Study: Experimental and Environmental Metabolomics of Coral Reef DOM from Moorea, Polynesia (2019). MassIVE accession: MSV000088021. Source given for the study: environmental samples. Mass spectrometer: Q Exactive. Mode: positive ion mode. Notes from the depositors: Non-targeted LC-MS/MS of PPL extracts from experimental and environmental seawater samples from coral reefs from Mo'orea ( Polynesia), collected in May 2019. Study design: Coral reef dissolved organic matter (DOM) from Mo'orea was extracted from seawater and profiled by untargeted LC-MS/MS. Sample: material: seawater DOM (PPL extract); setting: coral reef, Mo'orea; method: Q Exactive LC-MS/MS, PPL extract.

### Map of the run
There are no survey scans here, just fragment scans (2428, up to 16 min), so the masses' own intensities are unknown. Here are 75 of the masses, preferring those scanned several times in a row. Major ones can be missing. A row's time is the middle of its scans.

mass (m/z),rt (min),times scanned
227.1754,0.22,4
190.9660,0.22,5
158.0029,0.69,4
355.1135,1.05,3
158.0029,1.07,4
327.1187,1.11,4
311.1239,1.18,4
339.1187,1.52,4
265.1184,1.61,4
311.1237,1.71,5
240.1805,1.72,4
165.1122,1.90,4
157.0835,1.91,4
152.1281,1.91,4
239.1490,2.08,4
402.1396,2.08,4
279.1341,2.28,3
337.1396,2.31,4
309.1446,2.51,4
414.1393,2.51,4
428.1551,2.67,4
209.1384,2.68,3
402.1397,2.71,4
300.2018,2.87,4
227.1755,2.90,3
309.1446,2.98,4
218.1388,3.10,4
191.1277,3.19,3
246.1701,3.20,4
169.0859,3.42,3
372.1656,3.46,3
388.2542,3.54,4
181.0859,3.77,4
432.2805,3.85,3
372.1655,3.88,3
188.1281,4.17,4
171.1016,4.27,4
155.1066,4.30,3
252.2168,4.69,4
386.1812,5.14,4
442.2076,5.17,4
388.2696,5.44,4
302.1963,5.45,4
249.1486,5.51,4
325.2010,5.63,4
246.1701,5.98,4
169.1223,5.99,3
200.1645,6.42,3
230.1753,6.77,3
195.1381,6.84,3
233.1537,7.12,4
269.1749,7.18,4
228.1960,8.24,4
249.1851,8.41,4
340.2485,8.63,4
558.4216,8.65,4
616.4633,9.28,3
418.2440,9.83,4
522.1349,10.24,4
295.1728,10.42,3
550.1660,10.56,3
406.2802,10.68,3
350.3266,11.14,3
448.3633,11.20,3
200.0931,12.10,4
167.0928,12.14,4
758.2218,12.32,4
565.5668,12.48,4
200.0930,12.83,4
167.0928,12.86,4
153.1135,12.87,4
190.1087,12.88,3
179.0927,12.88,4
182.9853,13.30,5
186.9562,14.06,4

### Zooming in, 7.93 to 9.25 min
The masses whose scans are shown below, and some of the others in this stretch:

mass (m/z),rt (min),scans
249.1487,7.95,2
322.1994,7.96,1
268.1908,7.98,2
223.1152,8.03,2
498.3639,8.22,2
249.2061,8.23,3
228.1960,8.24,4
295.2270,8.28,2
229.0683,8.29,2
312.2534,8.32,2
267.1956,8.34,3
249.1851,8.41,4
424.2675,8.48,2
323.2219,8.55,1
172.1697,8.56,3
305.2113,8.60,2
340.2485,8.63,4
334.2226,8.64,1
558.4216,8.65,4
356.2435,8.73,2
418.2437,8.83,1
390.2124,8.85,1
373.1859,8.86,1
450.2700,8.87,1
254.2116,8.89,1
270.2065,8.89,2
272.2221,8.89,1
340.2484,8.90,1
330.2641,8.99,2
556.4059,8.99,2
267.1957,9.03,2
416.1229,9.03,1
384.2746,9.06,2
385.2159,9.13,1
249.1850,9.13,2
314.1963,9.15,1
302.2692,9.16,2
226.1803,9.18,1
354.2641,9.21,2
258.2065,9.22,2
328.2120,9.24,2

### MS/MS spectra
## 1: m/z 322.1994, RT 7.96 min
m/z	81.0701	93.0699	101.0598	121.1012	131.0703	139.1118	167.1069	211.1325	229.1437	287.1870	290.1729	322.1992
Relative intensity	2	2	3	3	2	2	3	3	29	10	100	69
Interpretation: Tentative composition C16H29NNaO4+. Confidence 0.55.
Assigned peaks: m/z 229.1437 C12H21O4+ (C4H8NNa lost) | m/z 290.1729 C15H25NNaO3+ (CH4O lost) | m/z 322.1992 C16H29NNaO4+ precursor

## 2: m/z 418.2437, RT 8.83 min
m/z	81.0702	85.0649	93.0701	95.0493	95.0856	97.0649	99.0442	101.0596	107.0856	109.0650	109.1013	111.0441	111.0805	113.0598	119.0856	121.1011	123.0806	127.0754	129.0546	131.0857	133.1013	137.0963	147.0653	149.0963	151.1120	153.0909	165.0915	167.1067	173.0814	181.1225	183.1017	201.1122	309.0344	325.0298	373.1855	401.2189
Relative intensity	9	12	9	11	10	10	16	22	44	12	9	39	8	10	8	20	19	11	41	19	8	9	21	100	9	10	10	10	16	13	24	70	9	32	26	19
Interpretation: Tentative composition C20H36NO8+. Confidence 0.84.
Assigned peaks: m/z 81.0702 C6H9+ | m/z 85.0649 C5H9O+ | m/z 93.0701 C7H9+ | m/z 95.0493 C6H7O+ | m/z 95.0856 C7H11+ | m/z 97.0649 C6H9O+ | m/z 99.0442 C5H7O2+ | m/z 101.0596 C5H9O2+ | m/z 107.0856 C8H11+ | m/z 109.0650 C7H9O+ | m/z 109.1013 C8H13+ | m/z 111.0441 C6H7O2+ | m/z 111.0805 C7H11O+ | m/z 113.0598 C6H9O2+ | m/z 119.0856 C9H11+ | m/z 121.1011 C9H13+ | m/z 123.0806 C8H11O+ | m/z 127.0754 C7H11O2+ | m/z 129.0546 C6H9O3+ | m/z 131.0857 C10H11+ | m/z 133.1013 C10H13+ | m/z 137.0963 C9H13O+ | m/z 147.0653 C6H11O4+ | m/z 149.0963 C10H13O+ | m/z 151.1120 C10H15O+ | m/z 153.0909 C9H13O2+ | m/z 165.0915 C10H13O2+ | m/z 167.1067 C10H15O2+ | m/z 173.0814 C8H13O4+ | m/z 181.1225 C11H17O2+ | m/z 183.1017 C10H15O3+ | m/z 201.1122 C10H17O4+ | m/z 373.1855 C18H29O8+ (C2H7N lost)

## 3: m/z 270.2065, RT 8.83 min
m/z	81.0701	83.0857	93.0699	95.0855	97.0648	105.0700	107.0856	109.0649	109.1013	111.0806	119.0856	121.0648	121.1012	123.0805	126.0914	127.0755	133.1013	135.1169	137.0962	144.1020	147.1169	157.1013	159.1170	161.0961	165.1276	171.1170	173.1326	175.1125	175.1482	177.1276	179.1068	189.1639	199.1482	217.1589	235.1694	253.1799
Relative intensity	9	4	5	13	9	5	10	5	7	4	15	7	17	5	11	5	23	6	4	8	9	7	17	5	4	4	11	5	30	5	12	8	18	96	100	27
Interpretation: Composition C15H28NO3+; not identified further. Confidence 1.00.
Assigned peaks: m/z 81.0701 C6H9+ (C9H19NO3 lost) | m/z 93.0699 C7H9+ (C8H19NO3 lost) | m/z 95.0855 C7H11+ (C8H17NO3 lost) | m/z 97.0648 C6H9O+ (C9H19NO2 lost) | m/z 105.0700 C8H9+ | m/z 107.0856 C8H11+ (C7H17NO3 lost) | m/z 109.0649 C7H9O+ (C8H19NO2 lost) | m/z 109.1013 C8H13+ (C7H15NO3 lost) | m/z 111.0806 C7H11O+ (C8H17NO2 lost) | m/z 119.0856 C9H11+ | m/z 121.0648 C8H9O+ | m/z 121.1012 C9H13+ (C6H15NO3 lost) | m/z 123.0805 C8H11O+ (C7H17NO2 lost) | m/z 127.0755 C7H11O2+ (C8H17NO lost) | m/z 133.1013 C10H13+ | m/z 135.1169 C10H15+ (C5H13NO3 lost) | m/z 147.1169 C11H15+ | m/z 157.1013 C12H13+ | m/z 159.1170 C12H15+ | m/z 173.1326 C13H17+ | m/z 175.1125 C12H15O+ | m/z 175.1482 C13H19+ | m/z 177.1276 C12H17O+ | m/z 189.1639 C14H21+ | m/z 199.1482 C15H19+ | m/z 217.1589 C15H21O+ (2 H2O + NH3 lost) | m/z 235.1694 C15H23O2+ (H2O + NH3 lost) | m/z 253.1799 C15H25O3+ (NH3 lost)

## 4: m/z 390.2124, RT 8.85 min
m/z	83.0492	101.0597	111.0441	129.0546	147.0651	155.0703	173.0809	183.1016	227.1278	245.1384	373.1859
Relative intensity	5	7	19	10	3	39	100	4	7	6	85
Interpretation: Likely formula C18H28O8 ([M+NH4]+, ion C18H32NO8+). Confidence 1.00. Class: Carboxylic acids and derivatives.
Chance of each structure for C18H28O8 [M+NH4]+: O=C1CCCCC(=O)OCCOC(=O)CCCCC(=O)OCCCCO1 (in silico): 0.11 | other: 0.89
Assigned peaks: m/z 83.0492 C5H7O+ | m/z 101.0597 C5H9O2+ | m/z 111.0441 C6H7O2+ | m/z 129.0546 C6H9O3+ | m/z 155.0703 C8H11O3+ | m/z 173.0809 C8H13O4+ | m/z 227.1278 C12H19O4+ (C6H13NO4 lost) | m/z 245.1384 C12H21O5+ (C6H11NO3 lost) | m/z 373.1859 C18H29O8+ (NH3 lost)

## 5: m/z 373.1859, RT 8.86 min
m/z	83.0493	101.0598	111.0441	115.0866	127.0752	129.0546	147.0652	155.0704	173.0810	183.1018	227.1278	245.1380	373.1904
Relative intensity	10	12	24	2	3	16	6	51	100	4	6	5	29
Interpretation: Appears at about the same time as scan 4, and the two masses fit one molecule, C18H28O8, as [M+NH4]+ there and [M+H]+ here. The ion is then C18H29O8+.
Assigned peaks: m/z 83.0493 C5H7O+ | m/z 101.0598 C5H9O2+ | m/z 111.0441 C6H7O2+ | m/z 129.0546 C6H9O3+ | m/z 147.0652 C6H11O4+ | m/z 155.0704 C8H11O3+ | m/z 173.0810 C8H13O4+ | m/z 183.1018 C10H15O3+ (C8H14O5 lost) | m/z 227.1278 C12H19O4+ (C6H10O4 lost) | m/z 245.1380 C12H21O5+ (C6H8O3 lost) | m/z 373.1904 C18H29O8+ precursor

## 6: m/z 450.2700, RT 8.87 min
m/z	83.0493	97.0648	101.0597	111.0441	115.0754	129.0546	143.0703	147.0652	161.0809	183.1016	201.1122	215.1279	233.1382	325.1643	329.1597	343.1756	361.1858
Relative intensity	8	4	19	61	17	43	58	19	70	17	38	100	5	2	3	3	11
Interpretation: Likely formula C21H36O9 ([M+NH4]+, ion C21H40NO9+). Confidence 0.98.
Assigned peaks: m/z 83.0493 C5H7O+ | m/z 101.0597 C5H9O2+ | m/z 111.0441 C6H7O2+ | m/z 115.0754 C6H11O2+ | m/z 129.0546 C6H9O3+ | m/z 143.0703 C7H11O3+ | m/z 147.0652 C6H11O4+ | m/z 161.0809 C7H13O4+ | m/z 183.1016 C10H15O3+ | m/z 201.1122 C10H17O4+ | m/z 215.1279 C11H19O4+ | m/z 233.1382 C11H21O5+ | m/z 361.1858 C17H29O8+ (C4H11NO lost)

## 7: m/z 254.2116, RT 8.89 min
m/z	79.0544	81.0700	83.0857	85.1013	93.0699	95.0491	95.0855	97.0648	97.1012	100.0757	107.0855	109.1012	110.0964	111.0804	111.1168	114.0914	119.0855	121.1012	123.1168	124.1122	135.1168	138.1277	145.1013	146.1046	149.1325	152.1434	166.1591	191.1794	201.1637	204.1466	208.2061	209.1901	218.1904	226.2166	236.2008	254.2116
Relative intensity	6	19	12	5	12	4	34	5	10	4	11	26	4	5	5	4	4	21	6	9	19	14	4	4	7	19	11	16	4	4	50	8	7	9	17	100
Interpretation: Composition C15H28NO2+; not identified further. Confidence 0.99.
Assigned peaks: m/z 79.0544 C6H7+ (C9H21NO2 lost) | m/z 81.0700 C6H9+ (C9H19NO2 lost) | m/z 83.0857 C6H11+ (C9H17NO2 lost) | m/z 85.1013 C6H13+ (C9H15NO2 lost) | m/z 93.0699 C7H9+ (C8H19NO2 lost) | m/z 95.0491 C6H7O+ (C9H21NO lost) | m/z 95.0855 C7H11+ (C8H17NO2 lost) | m/z 97.0648 C6H9O+ (C9H19NO lost) | m/z 97.1012 C7H13+ (C8H15NO2 lost) | m/z 100.0757 C5H10NO+ (C10H18O lost) | m/z 107.0855 C8H11+ (C7H17NO2 lost) | m/z 109.1012 C8H13+ (C7H15NO2 lost) | m/z 110.0964 C7H12N+ (C8H16O2 lost) | m/z 111.0804 C7H11O+ (C8H17NO lost) | m/z 111.1168 C8H15+ (C7H13NO2 lost) | m/z 114.0914 C6H12NO+ (C9H16O lost) | m/z 119.0855 C9H11+ | m/z 121.1012 C9H13+ (C6H15NO2 lost) | m/z 123.1168 C9H15+ (C6H13NO2 lost) | m/z 124.1122 C8H14N+ (C7H14O2 lost) | m/z 135.1168 C10H15+ (C5H13NO2 lost) | m/z 138.1277 C9H16N+ (C6H12O2 lost) | m/z 149.1325 C11H17+ (C4H11NO2 lost) | m/z 152.1434 C10H18N+ (C5H10O2 lost) | m/z 166.1591 C11H20N+ (C4H8O2 lost) | m/z 191.1794 C14H23+ (CH5NO2 lost) | m/z 201.1637 C15H21+ (2 H2O + NH3 lost) | m/z 208.2061 C14H26N+ (CH2O2 lost) | m/z 209.1901 C14H25O+ (CH3NO lost) | m/z 218.1904 C15H24N+ (2 H2O lost) | m/z 226.2166 C14H28NO+ (CO lost) | m/z 236.2008 C15H26NO+ (H2O lost) | m/z 254.2116 C15H28NO2+ precursor

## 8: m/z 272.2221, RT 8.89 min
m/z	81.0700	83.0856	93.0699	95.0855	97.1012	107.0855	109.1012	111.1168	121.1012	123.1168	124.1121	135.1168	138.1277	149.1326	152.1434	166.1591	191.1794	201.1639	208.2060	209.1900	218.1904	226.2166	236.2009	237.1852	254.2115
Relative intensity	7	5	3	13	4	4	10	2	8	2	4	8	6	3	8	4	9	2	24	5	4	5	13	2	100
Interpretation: Likely formula C15H29NO3 ([M+H]+, ion C15H30NO3+). Confidence 0.98.
Chance of each structure for C15H29NO3 [M+H]+: 15-amino-15-oxopentadecanoic acid, NC(=O)CCCCCCCCCCCCCC(=O)O (in silico): 0.16 | other: 0.84
Assigned peaks: m/z 81.0700 C6H9+ (C9H21NO3 lost) | m/z 83.0856 C6H11+ (C9H19NO3 lost) | m/z 95.0855 C7H11+ (C8H19NO3 lost) | m/z 109.1012 C8H13+ (C7H17NO3 lost) | m/z 121.1012 C9H13+ | m/z 135.1168 C10H15+ | m/z 138.1277 C9H16N+ (C6H14O3 lost) | m/z 152.1434 C10H18N+ (C5H12O3 lost) | m/z 166.1591 C11H20N+ (C4H10O3 lost) | m/z 191.1794 C14H23+ | m/z 208.2060 C14H26N+ (CH2O2 + H2O lost) | m/z 209.1900 C14H25O+ (CH5NO2 lost) | m/z 226.2166 C14H28NO+ (CH2O2 lost) | m/z 236.2009 C15H26NO+ (2 H2O lost) | m/z 254.2115 C15H28NO2+ (H2O lost)

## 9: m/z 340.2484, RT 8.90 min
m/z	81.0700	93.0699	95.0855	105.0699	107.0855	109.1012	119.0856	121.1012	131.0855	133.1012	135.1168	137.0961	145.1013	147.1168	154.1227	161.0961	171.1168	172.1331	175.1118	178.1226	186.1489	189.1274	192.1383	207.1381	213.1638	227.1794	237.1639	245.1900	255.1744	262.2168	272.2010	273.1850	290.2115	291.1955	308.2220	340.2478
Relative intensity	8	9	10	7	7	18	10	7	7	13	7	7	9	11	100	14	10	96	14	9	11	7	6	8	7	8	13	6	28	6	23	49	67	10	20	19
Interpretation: Likely formula C19H33NO4 ([M+H]+, ion C19H34NO4+). Confidence 0.90.
Assigned peaks: m/z 81.0700 C6H9+ | m/z 93.0699 C7H9+ | m/z 95.0855 C7H11+ | m/z 105.0699 C8H9+ | m/z 107.0855 C8H11+ | m/z 109.1012 C8H13+ | m/z 119.0856 C9H11+ | m/z 121.1012 C9H13+ | m/z 131.0855 C10H11+ | m/z 133.1012 C10H13+ | m/z 135.1168 C10H15+ | m/z 137.0961 C9H13O+ | m/z 145.1013 C11H13+ | m/z 147.1168 C11H15+ (C8H19NO4 lost) | m/z 154.1227 C9H16NO+ (C10H18O3 lost) | m/z 161.0961 C11H13O+ | m/z 171.1168 C13H15+ | m/z 172.1331 C9H18NO2+ (C10H16O2 lost) | m/z 175.1118 C12H15O+ | m/z 178.1226 C11H16NO+ (C8H18O3 lost) | m/z 186.1489 C10H20NO2+ (C9H14O2 lost) | m/z 192.1383 C12H18NO+ (C7H16O3 lost) | m/z 207.1381 C13H19O2+ (C6H15NO2 lost) | m/z 213.1638 C16H21+ | m/z 227.1794 C17H23+ | m/z 237.1639 C18H21+ | m/z 245.1900 C17H25O+ | m/z 255.1744 C18H23O+ | m/z 262.2168 C17H28NO+ (C2H6O3 lost) | m/z 272.2010 C18H26NO+ | m/z 273.1850 C18H25O2+ | m/z 290.2115 C18H28NO2+ | m/z 291.1955 C18H27O3+ | m/z 308.2220 C18H30NO3+ (CH4O lost) | m/z 340.2478 C19H34NO4+ precursor

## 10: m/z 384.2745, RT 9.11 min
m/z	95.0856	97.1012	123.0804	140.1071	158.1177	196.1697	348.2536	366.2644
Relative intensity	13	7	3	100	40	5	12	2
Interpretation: Likely formula C21H37NO5 ([M+H]+, ion C21H38NO5+). Confidence 0.98.
Chance of each structure for C21H37NO5 [M+H]+: O=C(O)CCCCCCCCCCCC(=O)NCC1CCC(C(=O)O)CC1 (in silico): 0.12 | other: 0.88
Assigned peaks: m/z 95.0856 C7H11+ | m/z 97.1012 C7H13+ | m/z 140.1071 C8H14NO+ | m/z 158.1177 C8H16NO2+ | m/z 196.1697 C12H22NO+ (C9H16O4 lost) | m/z 348.2536 C21H34NO3+ (2 H2O lost)

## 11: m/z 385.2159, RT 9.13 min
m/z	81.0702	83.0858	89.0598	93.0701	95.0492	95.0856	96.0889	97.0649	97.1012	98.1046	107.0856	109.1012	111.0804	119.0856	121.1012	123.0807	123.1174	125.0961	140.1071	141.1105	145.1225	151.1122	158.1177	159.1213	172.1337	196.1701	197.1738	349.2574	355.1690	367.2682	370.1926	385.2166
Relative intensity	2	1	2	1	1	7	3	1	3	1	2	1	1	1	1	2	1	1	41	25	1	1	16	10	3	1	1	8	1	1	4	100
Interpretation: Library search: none. No formula scored well. Fragments with one fitting formula: 172.1337 C9H18NO2+, 158.1177 C8H16NO2+, 140.1071 C8H14NO+, 97.1012 C7H13+, 95.0856 C7H11+.

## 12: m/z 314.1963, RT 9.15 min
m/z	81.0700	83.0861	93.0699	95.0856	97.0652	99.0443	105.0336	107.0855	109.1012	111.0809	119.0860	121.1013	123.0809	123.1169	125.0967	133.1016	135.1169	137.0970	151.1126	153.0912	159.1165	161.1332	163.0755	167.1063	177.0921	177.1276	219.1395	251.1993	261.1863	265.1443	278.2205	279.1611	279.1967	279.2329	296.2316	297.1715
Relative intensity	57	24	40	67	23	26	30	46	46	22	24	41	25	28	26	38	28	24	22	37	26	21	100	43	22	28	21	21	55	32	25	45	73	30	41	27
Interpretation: Likely formula C16H24O5 ([M+NH4]+, ion C16H28NO5+). Confidence 0.90.
Assigned peaks: m/z 81.0700 C6H9+ | m/z 83.0861 C6H11+ | m/z 93.0699 C7H9+ | m/z 95.0856 C7H11+ | m/z 97.0652 C6H9O+ | m/z 99.0443 C5H7O2+ | m/z 105.0336 C7H5O+ | m/z 107.0855 C8H11+ | m/z 109.1012 C8H13+ | m/z 111.0809 C7H11O+ | m/z 119.0860 C9H11+ (C7H17NO5 lost) | m/z 121.1013 C9H13+ (C7H15NO5 lost) | m/z 123.0809 C8H11O+ (C8H17NO4 lost) | m/z 123.1169 C9H15+ (C7H13NO5 lost) | m/z 125.0967 C8H13O+ (C8H15NO4 lost) | m/z 133.1016 C10H13+ (C6H15NO5 lost) | m/z 135.1169 C10H15+ (C6H13NO5 lost) | m/z 137.0970 C9H13O+ (C7H15NO4 lost) | m/z 151.1126 C10H15O+ (C6H13NO4 lost) | m/z 153.0912 C9H13O2+ (C7H15NO3 lost) | m/z 159.1165 C12H15+ | m/z 161.1332 C12H17+ (C4H11NO5 lost) | m/z 163.0755 C10H11O2+ | m/z 167.1063 C10H15O2+ (C6H13NO3 lost) | m/z 177.1276 C12H17O+ (C4H11NO4 lost) | m/z 265.1443 C15H21O4+

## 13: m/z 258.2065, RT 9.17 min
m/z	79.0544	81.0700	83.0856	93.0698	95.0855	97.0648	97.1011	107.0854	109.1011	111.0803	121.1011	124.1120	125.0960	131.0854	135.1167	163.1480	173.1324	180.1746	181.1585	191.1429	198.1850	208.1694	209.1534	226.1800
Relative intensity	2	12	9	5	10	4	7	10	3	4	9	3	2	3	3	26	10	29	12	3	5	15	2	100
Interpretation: Composition C14H28NO3+; not identified further. Confidence 1.00. Class: Fatty Acyls.
Assigned peaks: m/z 81.0700 C6H9+ (C8H19NO3 lost) | m/z 83.0856 C6H11+ (C8H17NO3 lost) | m/z 93.0698 C7H9+ | m/z 95.0855 C7H11+ (C7H17NO3 lost) | m/z 97.1011 C7H13+ (C7H15NO3 lost) | m/z 107.0854 C8H11+ | m/z 121.1011 C9H13+ | m/z 163.1480 C12H19+ | m/z 173.1324 C13H17+ | m/z 180.1746 C12H22N+ (C2H6O3 lost) | m/z 181.1585 C12H21O+ (C2H7NO2 lost) | m/z 198.1850 C12H24NO+ (C2H4O2 lost) | m/z 208.1694 C13H22NO+ | m/z 226.1800 C13H24NO2+ (CH4O lost)

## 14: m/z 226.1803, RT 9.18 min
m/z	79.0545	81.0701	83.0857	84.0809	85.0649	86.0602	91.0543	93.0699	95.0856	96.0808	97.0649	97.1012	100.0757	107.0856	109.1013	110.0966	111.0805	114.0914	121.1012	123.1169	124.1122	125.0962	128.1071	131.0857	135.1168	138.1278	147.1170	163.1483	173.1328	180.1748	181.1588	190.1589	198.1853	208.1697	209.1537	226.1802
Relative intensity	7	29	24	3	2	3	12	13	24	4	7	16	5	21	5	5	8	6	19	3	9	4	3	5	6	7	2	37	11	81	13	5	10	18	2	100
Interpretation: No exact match. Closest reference: Brassylic acid, O=C(O)CCCCCCCCCCCC(=O)O ([M+H-H2O]+ 227.1642), shifted by -0.9840 (+HN -O). Ion formula C13H24NO2+. Likely change: O replaced by NH (such as acid to amide). The link is tentative.
Assigned peaks: m/z 79.0545 C6H7+ (C7H17NO2 lost) | m/z 81.0701 C6H9+ (C7H15NO2 lost) | m/z 83.0857 C6H11+ (C7H13NO2 lost) | m/z 84.0809 C5H10N+ (C8H14O2 lost) | m/z 85.0649 C5H9O+ (C8H15NO lost) | m/z 91.0543 C7H7+ | m/z 93.0699 C7H9+ (C6H15NO2 lost) | m/z 95.0856 C7H11+ (C6H13NO2 lost) | m/z 96.0808 C6H10N+ (C7H14O2 lost) | m/z 97.0649 C6H9O+ (C7H15NO lost) | m/z 97.1012 C7H13+ (C6H11NO2 lost) | m/z 100.0757 C5H10NO+ (C8H14O lost) | m/z 107.0856 C8H11+ (C5H13NO2 lost) | m/z 109.1013 C8H13+ (C5H11NO2 lost) | m/z 110.0966 C7H12N+ (C6H12O2 lost) | m/z 111.0805 C7H11O+ (C6H13NO lost) | m/z 114.0914 C6H12NO+ (C7H12O lost) | m/z 121.1012 C9H13+ (C4H11NO2 lost) | m/z 123.1169 C9H15+ (C4H9NO2 lost) | m/z 124.1122 C8H14N+ (C5H10O2 lost) | m/z 125.0962 C8H13O+ (C5H11NO lost) | m/z 128.1071 C7H14NO+ (C6H10O lost) | m/z 131.0857 C10H11+ | m/z 135.1168 C10H15+ (C3H9NO2 lost) | m/z 138.1278 C9H16N+ (C4H8O2 lost) | m/z 147.1170 C11H15+ | m/z 163.1483 C12H19+ (CH5NO2 lost) | m/z 173.1328 C13H17+ (2 H2O + NH3 lost) | m/z 180.1748 C12H22N+ (CH2O2 lost) | m/z 181.1588 C12H21O+ (CH3NO lost) | m/z 190.1589 C13H20N+ (2 H2O lost) | m/z 208.1697 C13H22NO+ (H2O lost) | m/z 209.1537 C13H21O2+ (NH3 lost) | m/z 226.1802 C13H24NO2+ precursor

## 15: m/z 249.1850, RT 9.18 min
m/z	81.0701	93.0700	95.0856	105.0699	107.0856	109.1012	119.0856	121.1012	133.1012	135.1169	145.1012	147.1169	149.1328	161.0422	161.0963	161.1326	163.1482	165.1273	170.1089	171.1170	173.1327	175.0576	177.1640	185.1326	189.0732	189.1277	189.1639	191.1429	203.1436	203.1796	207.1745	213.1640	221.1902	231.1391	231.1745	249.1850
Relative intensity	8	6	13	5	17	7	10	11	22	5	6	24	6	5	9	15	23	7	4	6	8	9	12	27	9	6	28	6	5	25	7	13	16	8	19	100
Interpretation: Composition C16H25O2+; not identified further. Confidence 1.00.
Assigned peaks: m/z 81.0701 C6H9+ (C10H16O2 lost) | m/z 93.0700 C7H9+ (C9H16O2 lost) | m/z 95.0856 C7H11+ (C9H14O2 lost) | m/z 105.0699 C8H9+ (C8H16O2 lost) | m/z 107.0856 C8H11+ (C8H14O2 lost) | m/z 109.1012 C8H13+ (C8H12O2 lost) | m/z 119.0856 C9H11+ (C7H14O2 lost) | m/z 121.1012 C9H13+ (C7H12O2 lost) | m/z 133.1012 C10H13+ (C6H12O2 lost) | m/z 135.1169 C10H15+ (C6H10O2 lost) | m/z 145.1012 C11H13+ (C5H12O2 lost) | m/z 147.1169 C11H15+ (C5H10O2 lost) | m/z 149.1328 C11H17+ (C5H8O2 lost) | m/z 161.0963 C11H13O+ (C5H12O lost) | m/z 161.1326 C12H17+ (C4H8O2 lost) | m/z 163.1482 C12H19+ (C4H6O2 lost) | m/z 165.1273 C11H17O+ (C5H8O lost) | m/z 170.1089 C13H14+• | m/z 171.1170 C13H15+ | m/z 173.1327 C13H17+ (C3H8O2 lost) | m/z 177.1640 C13H21+ (C3H4O2 lost) | m/z 185.1326 C14H17+ | m/z 189.1277 C13H17O+ (C3H8O lost) | m/z 189.1639 C14H21+ (C2H4O2 lost) | m/z 191.1429 C13H19O+ (C3H6O lost) | m/z 203.1436 C14H19O+ (C2H6O lost) | m/z 203.1796 C15H23+ (CH2O2 lost) | m/z 207.1745 C14H23O+ (C2H2O lost) | m/z 213.1640 C16H21+ (2 H2O lost) | m/z 221.1902 C15H25O+ (CO lost) | m/z 231.1745 C16H23O+ (H2O lost) | m/z 249.1850 C16H25O2+ precursor

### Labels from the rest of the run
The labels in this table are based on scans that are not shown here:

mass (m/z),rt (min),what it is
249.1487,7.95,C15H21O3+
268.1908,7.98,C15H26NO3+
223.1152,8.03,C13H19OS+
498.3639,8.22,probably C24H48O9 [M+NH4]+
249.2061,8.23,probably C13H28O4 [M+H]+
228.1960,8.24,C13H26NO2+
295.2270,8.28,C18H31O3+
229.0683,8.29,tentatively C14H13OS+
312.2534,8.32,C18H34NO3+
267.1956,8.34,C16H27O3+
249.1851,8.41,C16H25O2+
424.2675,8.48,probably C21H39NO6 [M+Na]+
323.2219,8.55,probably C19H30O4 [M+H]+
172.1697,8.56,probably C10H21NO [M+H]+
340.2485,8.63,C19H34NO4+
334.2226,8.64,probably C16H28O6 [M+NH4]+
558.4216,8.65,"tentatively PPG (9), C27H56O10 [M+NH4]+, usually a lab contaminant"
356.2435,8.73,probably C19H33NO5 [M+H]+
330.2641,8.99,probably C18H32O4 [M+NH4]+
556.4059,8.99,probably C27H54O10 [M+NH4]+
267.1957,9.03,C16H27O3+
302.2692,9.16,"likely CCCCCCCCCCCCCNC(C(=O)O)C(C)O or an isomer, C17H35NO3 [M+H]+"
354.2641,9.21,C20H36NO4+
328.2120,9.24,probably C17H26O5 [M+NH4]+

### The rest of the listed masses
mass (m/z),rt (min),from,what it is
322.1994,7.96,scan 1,tentatively C16H29NNaO4+
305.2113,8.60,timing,probably [M+H-H2O]+ of the molecule that gives 323.2219 (C19H30O4)
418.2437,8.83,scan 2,tentatively C20H36NO8+
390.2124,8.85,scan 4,probably C18H28O8 [M+NH4]+
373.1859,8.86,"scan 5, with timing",probably [M+H]+ of the molecule that gives 390.2124 (C18H28O8)
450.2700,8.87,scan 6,probably C21H36O9 [M+NH4]+
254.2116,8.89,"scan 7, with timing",probably [M+H-H2O]+ of the molecule that gives 272.2221 (C15H29NO3)
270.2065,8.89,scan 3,C15H28NO3+
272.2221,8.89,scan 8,probably C15H29NO3 [M+H]+
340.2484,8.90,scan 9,probably C19H33NO4 [M+H]+
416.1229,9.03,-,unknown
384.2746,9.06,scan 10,probably C21H37NO5 [M+H]+
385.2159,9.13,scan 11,unknown
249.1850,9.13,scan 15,C16H25O2+
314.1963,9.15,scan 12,probably C16H24O5 [M+NH4]+
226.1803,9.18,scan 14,C13H24NO2+
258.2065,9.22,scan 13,C14H28NO3+

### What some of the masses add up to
- At 8.55 min, 2 masses probably come from one molecule, C19H30O4: 323.2219 [M+H]+ and 305.2113 [M+H-H2O]+.
- At 8.85 min, 2 masses probably come from one molecule, C18H28O8: 390.2124 [M+NH4]+ and 373.1859 [M+H]+.
- At 8.89 min, 2 masses probably come from one molecule, C15H29NO3: 272.2221 [M+H]+ and 254.2116 [M+H-H2O]+.